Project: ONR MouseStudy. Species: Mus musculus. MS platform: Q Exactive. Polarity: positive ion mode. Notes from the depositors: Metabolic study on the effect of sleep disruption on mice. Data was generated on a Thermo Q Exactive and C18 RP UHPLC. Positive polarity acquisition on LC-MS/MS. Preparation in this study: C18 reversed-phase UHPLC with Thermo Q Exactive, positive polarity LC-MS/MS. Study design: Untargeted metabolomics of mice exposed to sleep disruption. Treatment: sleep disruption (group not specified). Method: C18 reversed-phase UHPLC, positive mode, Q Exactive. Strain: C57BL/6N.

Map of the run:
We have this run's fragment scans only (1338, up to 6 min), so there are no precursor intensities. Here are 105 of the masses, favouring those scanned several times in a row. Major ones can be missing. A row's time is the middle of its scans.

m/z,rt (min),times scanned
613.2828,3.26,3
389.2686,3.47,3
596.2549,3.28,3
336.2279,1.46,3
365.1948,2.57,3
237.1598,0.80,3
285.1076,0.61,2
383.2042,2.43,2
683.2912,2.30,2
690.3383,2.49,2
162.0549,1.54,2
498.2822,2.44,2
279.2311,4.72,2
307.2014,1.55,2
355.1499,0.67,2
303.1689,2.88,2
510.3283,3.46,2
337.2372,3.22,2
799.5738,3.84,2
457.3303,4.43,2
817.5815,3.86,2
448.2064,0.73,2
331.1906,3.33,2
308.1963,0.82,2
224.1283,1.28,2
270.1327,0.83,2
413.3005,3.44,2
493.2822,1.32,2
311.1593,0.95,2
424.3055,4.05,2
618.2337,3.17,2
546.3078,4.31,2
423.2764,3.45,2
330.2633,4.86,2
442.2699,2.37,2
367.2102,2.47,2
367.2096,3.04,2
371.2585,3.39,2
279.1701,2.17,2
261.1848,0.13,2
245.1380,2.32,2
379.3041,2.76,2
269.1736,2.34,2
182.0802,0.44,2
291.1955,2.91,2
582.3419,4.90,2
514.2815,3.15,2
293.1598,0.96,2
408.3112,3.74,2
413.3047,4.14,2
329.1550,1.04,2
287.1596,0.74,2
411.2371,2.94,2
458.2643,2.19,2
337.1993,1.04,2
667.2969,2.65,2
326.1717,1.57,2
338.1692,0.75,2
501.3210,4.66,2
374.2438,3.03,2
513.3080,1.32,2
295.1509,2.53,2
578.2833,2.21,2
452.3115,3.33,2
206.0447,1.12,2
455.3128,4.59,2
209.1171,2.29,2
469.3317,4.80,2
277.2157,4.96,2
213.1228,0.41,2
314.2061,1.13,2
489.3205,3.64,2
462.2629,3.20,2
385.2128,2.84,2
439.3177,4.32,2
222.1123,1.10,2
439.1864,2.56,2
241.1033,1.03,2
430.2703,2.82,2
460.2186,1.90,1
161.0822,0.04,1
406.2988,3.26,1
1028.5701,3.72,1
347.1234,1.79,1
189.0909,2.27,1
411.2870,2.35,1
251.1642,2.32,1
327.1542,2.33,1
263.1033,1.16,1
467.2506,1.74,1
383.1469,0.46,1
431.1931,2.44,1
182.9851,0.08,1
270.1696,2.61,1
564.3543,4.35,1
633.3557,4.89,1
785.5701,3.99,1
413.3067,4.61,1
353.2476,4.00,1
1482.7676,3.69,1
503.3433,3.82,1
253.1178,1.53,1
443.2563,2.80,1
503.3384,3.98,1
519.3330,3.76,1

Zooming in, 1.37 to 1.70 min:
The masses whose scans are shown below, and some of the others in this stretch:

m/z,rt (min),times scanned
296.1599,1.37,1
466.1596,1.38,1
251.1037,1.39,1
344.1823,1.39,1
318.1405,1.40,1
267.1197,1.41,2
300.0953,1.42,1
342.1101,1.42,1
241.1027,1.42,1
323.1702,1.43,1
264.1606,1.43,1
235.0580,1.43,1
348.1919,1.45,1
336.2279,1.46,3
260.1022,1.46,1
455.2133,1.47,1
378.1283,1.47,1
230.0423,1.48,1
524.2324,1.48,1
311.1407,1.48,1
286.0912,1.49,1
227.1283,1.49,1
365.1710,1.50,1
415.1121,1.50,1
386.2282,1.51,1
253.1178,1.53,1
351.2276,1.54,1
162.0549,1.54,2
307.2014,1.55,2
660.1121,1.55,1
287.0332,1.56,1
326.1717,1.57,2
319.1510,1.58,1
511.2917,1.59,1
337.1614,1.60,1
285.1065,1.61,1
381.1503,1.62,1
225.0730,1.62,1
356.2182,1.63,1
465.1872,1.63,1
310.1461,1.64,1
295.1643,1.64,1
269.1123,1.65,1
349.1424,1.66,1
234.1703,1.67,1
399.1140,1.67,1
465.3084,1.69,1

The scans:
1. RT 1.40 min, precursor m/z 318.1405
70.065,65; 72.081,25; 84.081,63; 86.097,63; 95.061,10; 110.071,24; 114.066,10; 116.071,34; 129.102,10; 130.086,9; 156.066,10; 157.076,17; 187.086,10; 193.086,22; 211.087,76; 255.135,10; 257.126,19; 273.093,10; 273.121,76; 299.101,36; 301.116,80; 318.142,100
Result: Ranked ion formulas (unconfirmed): C17H18F2N3O+ 0.75; C14H21N3NaO4+ 0.25. If right, neutral C17H17F2N3O, [M+H]+. Assuming C17H18F2N3O+: assigned product ions: 301.116 C17H15F2N2O+, 273.121 C16H15F2N2+, 211.087 C13H11N2O+, 187.086 C11H11N2O+, 157.076 C10H9N2+, 129.102 C6H13N2O+, 114.066 C4H8N3O+, 110.071 C5H8N3+, 86.097 C5H12N+, 84.081 C5H10N+, 72.081 C4H10N+, 70.065 C4H8N+.

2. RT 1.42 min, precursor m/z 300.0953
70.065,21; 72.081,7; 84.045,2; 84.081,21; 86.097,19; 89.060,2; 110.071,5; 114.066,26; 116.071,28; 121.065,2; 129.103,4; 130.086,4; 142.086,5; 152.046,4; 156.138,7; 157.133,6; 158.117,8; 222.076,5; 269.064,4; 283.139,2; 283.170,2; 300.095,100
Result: Ranked ion formulas (unconfirmed): C10H14N5O6+ 0.10. Low-mass fragments fit 129.103 C6H13N2O+, 116.071 C5H10NO2+, 89.060 C4H9O2+, 86.097 C5H12N+, 84.081 C5H10N+, 84.045 C4H6NO+, 72.081 C4H10N+, 70.065 C4H8N+.

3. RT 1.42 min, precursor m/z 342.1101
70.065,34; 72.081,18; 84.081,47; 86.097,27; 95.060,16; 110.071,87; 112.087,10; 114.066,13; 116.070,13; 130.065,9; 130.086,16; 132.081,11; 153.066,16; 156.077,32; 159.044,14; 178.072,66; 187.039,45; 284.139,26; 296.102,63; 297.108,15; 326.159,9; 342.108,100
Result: Ion C17H16N3O5+, likely [M+H]+ of C17H15N3O5; structure open. Confidence 0.72.
Peaks: m/z 70.065 C4H8N+; m/z 84.081 C5H10N+; m/z 95.060 C5H7N2+; m/z 110.071 C5H8N3+; m/z 112.087 C5H10N3+; m/z 114.066 C4H8N3O+; m/z 116.070 C5H10NO2+; m/z 130.065 C9H8N+; m/z 132.081 C9H10N+; m/z 153.066 C7H9N2O2+ (C10H7NO3 lost); m/z 156.077 C6H10N3O2+ (C11H6O3 lost); m/z 159.044 C10H7O2+ (C7H9N3O3 lost); m/z 187.039 C11H7O3+ (C6H9N3O2 lost); m/z 296.102 C16H14N3O3+ (CH2O2 lost); m/z 342.108 C17H16N3O5+ (precursor)

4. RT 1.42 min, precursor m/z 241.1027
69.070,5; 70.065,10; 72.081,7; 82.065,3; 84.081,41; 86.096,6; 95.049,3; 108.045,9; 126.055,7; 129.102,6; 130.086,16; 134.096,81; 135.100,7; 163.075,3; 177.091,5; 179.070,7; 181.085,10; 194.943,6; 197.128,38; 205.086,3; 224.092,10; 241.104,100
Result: Low-mass fragments fit 84.081 C5H10N+, 72.081 C4H10N+, 70.065 C4H8N+, 69.070 C5H9+.

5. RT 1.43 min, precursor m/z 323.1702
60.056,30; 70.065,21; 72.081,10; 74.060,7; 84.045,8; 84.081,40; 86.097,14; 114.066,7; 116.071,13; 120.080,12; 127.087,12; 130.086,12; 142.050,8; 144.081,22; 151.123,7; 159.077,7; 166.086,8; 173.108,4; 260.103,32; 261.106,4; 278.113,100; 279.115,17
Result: Losses from the precursor: C2H7N to 278.113. Low-mass fragments fit 151.123 C9H15N2+, 144.081 C10H10N+, 142.050 C6H8NO3+, 120.080 C8H10N+, 116.071 C5H10NO2+, 86.097 C5H12N+, 84.081 C5H10N+, 84.045 C4H6NO+, 74.060 C3H8NO+, 72.081 C4H10N+, 70.065 C4H8N+.

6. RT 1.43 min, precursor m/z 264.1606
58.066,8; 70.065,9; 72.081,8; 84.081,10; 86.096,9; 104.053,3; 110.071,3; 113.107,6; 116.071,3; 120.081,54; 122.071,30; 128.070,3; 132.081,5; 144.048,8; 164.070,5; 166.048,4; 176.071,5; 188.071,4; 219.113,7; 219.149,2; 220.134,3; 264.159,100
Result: Ion C15H22NO3+, likely [M+H]+ of C15H21NO3; structure open. Confidence 0.74.
Peaks: m/z 58.066 C3H8N+; m/z 70.065 C4H8N+ (C11H14O3 lost); m/z 72.081 C4H10N+ (C11H12O3 lost); m/z 84.081 C5H10N+ (C10H12O3 lost); m/z 86.096 C5H12N+ (C10H10O3 lost); m/z 116.071 C5H10NO2+ (C10H12O lost); m/z 120.081 C8H10N+ (C7H12O3 lost); m/z 128.070 C6H10NO2+ (C9H12O lost); m/z 132.081 C9H10N+ (C6H12O3 lost); m/z 164.070 C9H10NO2+ (C6H12O lost); m/z 176.071 C10H10NO2+ (C5H12O lost); m/z 220.134 C13H18NO2+ (C2H4O lost); m/z 264.159 C15H22NO3+ (precursor)

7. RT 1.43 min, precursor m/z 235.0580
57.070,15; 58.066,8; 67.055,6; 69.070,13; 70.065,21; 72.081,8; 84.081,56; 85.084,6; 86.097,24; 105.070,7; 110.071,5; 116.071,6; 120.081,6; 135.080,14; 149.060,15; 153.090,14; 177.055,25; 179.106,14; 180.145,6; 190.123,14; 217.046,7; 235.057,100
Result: Low-mass fragments fit 116.071 C5H10NO2+, 105.070 C8H9+, 86.097 C5H12N+, 84.081 C5H10N+, 72.081 C4H10N+, 70.065 C4H8N+, 69.070 C5H9+, 67.055 C5H7+, 58.066 C3H8N+, 57.070 C4H9+.

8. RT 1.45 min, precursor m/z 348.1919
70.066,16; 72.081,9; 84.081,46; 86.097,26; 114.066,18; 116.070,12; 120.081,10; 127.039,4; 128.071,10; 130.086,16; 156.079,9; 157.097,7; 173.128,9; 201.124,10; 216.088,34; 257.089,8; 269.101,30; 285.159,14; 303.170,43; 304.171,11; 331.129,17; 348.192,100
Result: Best ion formula, uncertain: C18H26N3O4+. Another ion of the same compound would help confirm this. Confidence 0.80.
Peaks: m/z 70.066 C4H8N+; m/z 72.081 C4H10N+; m/z 84.081 C5H10N+; m/z 86.097 C5H12N+; m/z 114.066 C4H8N3O+; m/z 116.070 C5H10NO2+; m/z 120.081 C8H10N+; m/z 127.039 C6H7O3+; m/z 128.071 C6H10NO2+; m/z 130.086 C6H12NO2+; m/z 157.097 C7H13N2O2+ (C11H13NO2 lost); m/z 173.128 C8H17N2O2+ (C10H9NO2 lost); m/z 201.124 C9H17N2O3+ (C9H9NO lost); m/z 216.088 C12H12N2O2+•; m/z 285.159 C17H21N2O2+ (CH5NO2 lost); m/z 303.170 C17H23N2O3+ (CH3NO lost); m/z 348.192 C18H26N3O4+ (precursor)

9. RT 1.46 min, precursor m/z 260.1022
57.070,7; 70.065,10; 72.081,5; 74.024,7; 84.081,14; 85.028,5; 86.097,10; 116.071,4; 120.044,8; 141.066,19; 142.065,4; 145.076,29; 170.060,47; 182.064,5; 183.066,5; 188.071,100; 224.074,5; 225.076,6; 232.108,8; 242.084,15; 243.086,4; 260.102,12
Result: Best ion formula, uncertain: C13H14N3O3+. A better scan would help confirm this. Confidence 0.87.
Peaks: m/z 57.070 C4H9+; m/z 70.065 C4H8N+ (C9H6N2O3 lost); m/z 74.024 C2H4NO2+ (C11H10N2O lost); m/z 84.081 C5H10N+ (C8H4N2O3 lost); m/z 85.028 C4H5O2+ (C9H9N3O lost); m/z 120.044 C7H6NO+ (C6H8N2O2 lost); m/z 141.066 C6H9N2O2+ (C7H5NO lost); m/z 142.065 C10H8N+ (C3H6N2O3 lost); m/z 145.076 C9H9N2+ (C4H5NO3 lost); m/z 170.060 C11H8NO+ (C2H6N2O2 lost); m/z 188.071 C11H10NO2+ (C2H4N2O lost); m/z 232.108 C12H14N3O2+ (CO lost); m/z 260.102 C13H14N3O3+ (precursor)

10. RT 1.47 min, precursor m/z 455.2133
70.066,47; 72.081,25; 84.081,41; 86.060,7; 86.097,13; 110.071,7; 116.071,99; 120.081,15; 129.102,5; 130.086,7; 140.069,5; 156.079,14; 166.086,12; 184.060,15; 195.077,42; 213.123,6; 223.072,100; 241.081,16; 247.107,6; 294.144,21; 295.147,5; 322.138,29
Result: Best ion formula, uncertain: C20H31N4O8+. This spectrum alone may not be enough to confirm it. Confidence 0.50.
Peaks: m/z 70.066 C4H8N+; m/z 72.081 C4H10N+; m/z 84.081 C5H10N+; m/z 86.060 C4H8NO+; m/z 86.097 C5H12N+; m/z 110.071 C5H8N3+; m/z 116.071 C5H10NO2+; m/z 120.081 C8H10N+; m/z 129.102 C6H13N2O+; m/z 130.086 C6H12NO2+; m/z 166.086 C9H12NO2+; m/z 184.060 C8H10NO4+; m/z 195.077 C9H11N2O3+; m/z 213.123 C10H17N2O3+; m/z 223.072 C10H11N2O4+; m/z 241.081 C10H13N2O5+; m/z 247.107 C13H15N2O3+; m/z 294.144 C14H20N3O4+ (C6H11NO4 lost); m/z 322.138 C15H20N3O5+ (C5H11NO3 lost)

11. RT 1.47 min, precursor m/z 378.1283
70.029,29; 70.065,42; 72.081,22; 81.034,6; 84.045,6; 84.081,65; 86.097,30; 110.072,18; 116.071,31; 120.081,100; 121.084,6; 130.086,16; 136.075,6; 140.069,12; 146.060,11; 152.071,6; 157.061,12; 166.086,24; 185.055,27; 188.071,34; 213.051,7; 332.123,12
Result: Ranked ion formulas (unconfirmed): C17H20N3O7+ 0.54. If right, neutral C17H19N3O7, [M+H]+. Assuming C17H20N3O7+: fragments: 332.123 C16H18N3O5+, 213.051 C8H9N2O5+, 188.071 C11H10NO2+, 185.055 C7H9N2O4+, 166.086 C9H12NO2+, 157.061 C6H9N2O3+, 152.071 C8H10NO2+, 146.060 C9H8NO+, 136.075 C8H10NO+, 130.086 C6H12NO2+, 120.081 C8H10N+, 116.071 C5H10NO2+, 110.072 C5H8N3+, 86.097 C5H12N+, 84.081 C5H10N+, 84.045 C4H6NO+, 81.034 C5H5O+, 72.081 C4H10N+, 70.065 C4H8N+, 70.029 C3H4NO+. Losses from the precursor: CH2O2 to 332.123.

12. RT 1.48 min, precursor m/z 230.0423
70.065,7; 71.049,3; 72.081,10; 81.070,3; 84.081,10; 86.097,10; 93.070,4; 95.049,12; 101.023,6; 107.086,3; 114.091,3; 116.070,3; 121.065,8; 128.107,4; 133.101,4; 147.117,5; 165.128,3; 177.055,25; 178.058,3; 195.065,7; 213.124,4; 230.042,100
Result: The ion is C10H9NNaO4+. Another ion of the same compound would help confirm this.

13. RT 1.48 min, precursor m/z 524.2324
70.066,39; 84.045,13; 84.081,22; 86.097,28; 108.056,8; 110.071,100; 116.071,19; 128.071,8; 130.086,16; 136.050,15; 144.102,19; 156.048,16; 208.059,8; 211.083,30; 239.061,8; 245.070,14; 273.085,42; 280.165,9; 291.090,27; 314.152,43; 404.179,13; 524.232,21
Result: Low-mass fragments fit 116.071 C5H10NO2+, 86.097 C5H12N+, 84.081 C5H10N+, 84.045 C4H6NO+, 70.066 C4H8N+.

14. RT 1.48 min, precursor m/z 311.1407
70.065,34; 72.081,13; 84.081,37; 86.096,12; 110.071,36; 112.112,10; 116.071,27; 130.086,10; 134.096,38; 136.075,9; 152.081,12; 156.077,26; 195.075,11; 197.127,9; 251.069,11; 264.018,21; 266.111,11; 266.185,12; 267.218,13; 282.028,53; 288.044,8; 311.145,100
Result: Low-mass fragments fit 134.096 C9H12N+, 116.071 C5H10NO2+, 112.112 C7H14N+, 86.096 C5H12N+, 84.081 C5H10N+, 72.081 C4H10N+, 70.065 C4H8N+.

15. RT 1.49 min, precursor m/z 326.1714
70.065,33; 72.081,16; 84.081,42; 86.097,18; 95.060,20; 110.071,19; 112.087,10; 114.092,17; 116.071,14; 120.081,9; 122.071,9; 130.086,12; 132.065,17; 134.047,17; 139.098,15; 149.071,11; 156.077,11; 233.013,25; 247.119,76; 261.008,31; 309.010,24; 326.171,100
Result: Ion C15H24N3O5+, likely [M+H]+ of C15H23N3O5; structure open. A better scan would help confirm this. Confidence 0.75.
Peaks: m/z 70.065 C4H8N+; m/z 72.081 C4H10N+; m/z 84.081 C5H10N+; m/z 86.097 C5H12N+; m/z 95.060 C5H7N2+; m/z 110.071 C5H8N3+; m/z 112.087 C5H10N3+; m/z 114.092 C6H12NO+; m/z 116.071 C5H10NO2+; m/z 120.081 C8H10N+; m/z 122.071 C6H8N3+; m/z 130.086 C6H12NO2+ (C9H12N2O3 lost); m/z 132.065 C5H10NO3+ (C10H14N2O2 lost); m/z 134.047 C7H6N2O+•; m/z 149.071 C8H9N2O+ (C7H15NO4 lost); m/z 156.077 C6H10N3O2+ (C9H14O3 lost); m/z 247.119 C14H17NO3+•; m/z 326.171 C15H24N3O5+ (precursor)

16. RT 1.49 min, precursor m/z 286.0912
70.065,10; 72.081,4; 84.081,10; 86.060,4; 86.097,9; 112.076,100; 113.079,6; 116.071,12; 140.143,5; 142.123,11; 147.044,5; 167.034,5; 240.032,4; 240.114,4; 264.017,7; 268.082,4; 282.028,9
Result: Ranked ion formulas (unconfirmed): C12H16NO7+ 0.86. If right, neutral C12H15NO7, [M+H]+. Assuming C12H16NO7+: fragment formulas: 167.034 C8H7O4+, 147.044 C9H7O2+, 116.071 C5H10NO2+, 112.076 C6H10NO+, 86.097 C5H12N+, 84.081 C5H10N+, 72.081 C4H10N+, 70.065 C4H8N+.

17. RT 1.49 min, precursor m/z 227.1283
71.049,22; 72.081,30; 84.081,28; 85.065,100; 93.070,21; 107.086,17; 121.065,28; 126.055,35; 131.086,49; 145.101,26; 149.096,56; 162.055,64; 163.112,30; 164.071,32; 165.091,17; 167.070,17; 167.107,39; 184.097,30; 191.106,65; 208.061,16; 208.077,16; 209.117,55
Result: Losses from the precursor: H2O to 209.117, 2 H2O to 191.106, C2H4O2 to 167.107, CH2O2 + H2O to 163.112. Low-mass fragments fit 107.086 C8H11+, 93.070 C7H9+, 84.081 C5H10N+, 72.081 C4H10N+, 71.049 C4H7O+.

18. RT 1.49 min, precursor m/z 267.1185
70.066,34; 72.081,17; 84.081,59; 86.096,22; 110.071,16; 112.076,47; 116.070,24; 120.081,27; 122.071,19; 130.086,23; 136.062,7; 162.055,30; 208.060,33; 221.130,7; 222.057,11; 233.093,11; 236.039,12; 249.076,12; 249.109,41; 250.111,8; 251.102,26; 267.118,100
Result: Ranked ion formulas (unconfirmed): C9H19N2O7+ 0.64. If right, neutral C9H18N2O7, [M+H]+. Assuming C9H19N2O7+: assigned product ions: 249.109 C9H17N2O6+, 130.086 C6H12NO2+, 120.081 C8H10N+, 116.070 C5H10NO2+, 112.076 C6H10NO+, 86.096 C5H12N+, 84.081 C5H10N+, 72.081 C4H10N+, 70.066 C4H8N+.

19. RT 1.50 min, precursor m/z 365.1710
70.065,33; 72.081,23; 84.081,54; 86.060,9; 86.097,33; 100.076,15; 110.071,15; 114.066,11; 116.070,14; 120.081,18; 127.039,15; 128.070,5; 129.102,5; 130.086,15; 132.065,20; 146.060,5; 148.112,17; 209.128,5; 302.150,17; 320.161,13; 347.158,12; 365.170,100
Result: Best ion formula, uncertain: C18H25N2O6+. Confidence 0.77.
Peaks: m/z 70.065 C4H8N+; m/z 72.081 C4H10N+; m/z 84.081 C5H10N+; m/z 86.060 C4H8NO+; m/z 86.097 C5H12N+; m/z 100.076 C5H10NO+; m/z 116.070 C5H10NO2+; m/z 120.081 C8H10N+; m/z 127.039 C6H7O3+; m/z 128.070 C6H10NO2+; m/z 129.102 C6H13N2O+; m/z 130.086 C6H12NO2+; m/z 132.065 C5H10NO3+; m/z 146.060 C9H8NO+; m/z 148.112 C10H14N+; m/z 209.128 C11H17N2O2+ (C7H8O4 lost); m/z 347.158 C18H23N2O5+ (H2O lost); m/z 365.170 C18H25N2O6+ (precursor)

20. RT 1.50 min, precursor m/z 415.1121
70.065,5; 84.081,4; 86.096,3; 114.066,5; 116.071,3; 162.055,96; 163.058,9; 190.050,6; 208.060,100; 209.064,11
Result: Best ion formula, uncertain: C20H19N2O8+. Confidence 0.71.
Peaks: m/z 70.065 C4H8N+; m/z 162.055 C9H8NO2+; m/z 190.050 C10H8NO3+; m/z 208.060 C10H10NO4+

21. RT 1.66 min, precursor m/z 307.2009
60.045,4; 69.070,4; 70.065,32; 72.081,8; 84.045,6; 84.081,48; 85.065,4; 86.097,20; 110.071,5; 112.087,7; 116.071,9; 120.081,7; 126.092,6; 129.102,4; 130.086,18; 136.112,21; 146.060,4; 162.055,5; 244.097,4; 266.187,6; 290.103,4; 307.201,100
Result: Ion C17H27N2O3+, likely [M+H]+ of C17H26N2O3; structure open. Confidence 0.77.
Peaks: m/z 60.045 C2H6NO+; m/z 69.070 C5H9+; m/z 70.065 C4H8N+; m/z 72.081 C4H10N+; m/z 84.045 C4H6NO+; m/z 84.081 C5H10N+; m/z 85.065 C5H9O+; m/z 86.097 C5H12N+; m/z 116.071 C5H10NO2+ (C12H17NO lost); m/z 120.081 C8H10N+ (C9H17NO3 lost); m/z 126.092 C7H12NO+ (C10H15NO2 lost); m/z 129.102 C6H13N2O+ (C11H14O2 lost); m/z 130.086 C6H12NO2+ (C11H15NO lost); m/z 136.112 C9H14N+ (C8H13NO3 lost); m/z 146.060 C9H8NO+ (C8H19NO2 lost); m/z 162.055 C9H8NO2+ (C8H19NO lost); m/z 266.187 C16H26O3+•; m/z 307.201 C17H27N2O3+ (precursor)
Candidates for C17H26N2O3 [M+H]+, with the chance of each: CC(=O)NC(CCCCNCCCc1ccccc1)C(=O)O (in silico): 0.15; not listed: 0.85

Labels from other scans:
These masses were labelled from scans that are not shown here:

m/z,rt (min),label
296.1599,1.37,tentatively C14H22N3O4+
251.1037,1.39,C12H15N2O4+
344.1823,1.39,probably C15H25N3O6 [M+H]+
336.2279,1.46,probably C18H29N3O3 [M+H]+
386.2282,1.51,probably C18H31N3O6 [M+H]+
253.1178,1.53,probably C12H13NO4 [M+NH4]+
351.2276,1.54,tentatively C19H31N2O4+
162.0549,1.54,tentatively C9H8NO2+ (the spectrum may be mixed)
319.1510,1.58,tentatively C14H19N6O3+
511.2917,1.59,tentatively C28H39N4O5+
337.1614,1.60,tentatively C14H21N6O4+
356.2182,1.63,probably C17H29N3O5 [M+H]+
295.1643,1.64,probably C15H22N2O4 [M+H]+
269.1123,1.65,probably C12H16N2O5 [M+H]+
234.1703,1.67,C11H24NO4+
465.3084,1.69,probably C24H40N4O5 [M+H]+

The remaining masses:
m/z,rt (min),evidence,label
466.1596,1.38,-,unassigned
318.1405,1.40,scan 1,unassigned
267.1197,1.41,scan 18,unassigned
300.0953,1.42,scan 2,unassigned
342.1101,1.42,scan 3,probably C17H15N3O5 [M+H]+
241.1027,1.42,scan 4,unassigned
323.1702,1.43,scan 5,unassigned
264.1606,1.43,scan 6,probably C15H21NO3 [M+H]+
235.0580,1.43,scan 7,unassigned
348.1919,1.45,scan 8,tentatively C18H26N3O4+
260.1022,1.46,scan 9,tentatively C13H14N3O3+
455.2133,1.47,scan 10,tentatively C20H31N4O8+
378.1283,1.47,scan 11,unassigned
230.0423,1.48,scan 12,probably C10H9NNaO4+
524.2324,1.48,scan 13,unassigned
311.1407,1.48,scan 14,unassigned
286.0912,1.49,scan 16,unassigned
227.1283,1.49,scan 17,unassigned
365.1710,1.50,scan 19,tentatively C18H25N2O6+
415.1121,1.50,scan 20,tentatively C20H19N2O8+
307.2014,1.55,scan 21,probably C17H26N2O3 [M+H]+
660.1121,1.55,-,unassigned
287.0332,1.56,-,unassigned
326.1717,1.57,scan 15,probably C15H23N3O5 [M+H]+
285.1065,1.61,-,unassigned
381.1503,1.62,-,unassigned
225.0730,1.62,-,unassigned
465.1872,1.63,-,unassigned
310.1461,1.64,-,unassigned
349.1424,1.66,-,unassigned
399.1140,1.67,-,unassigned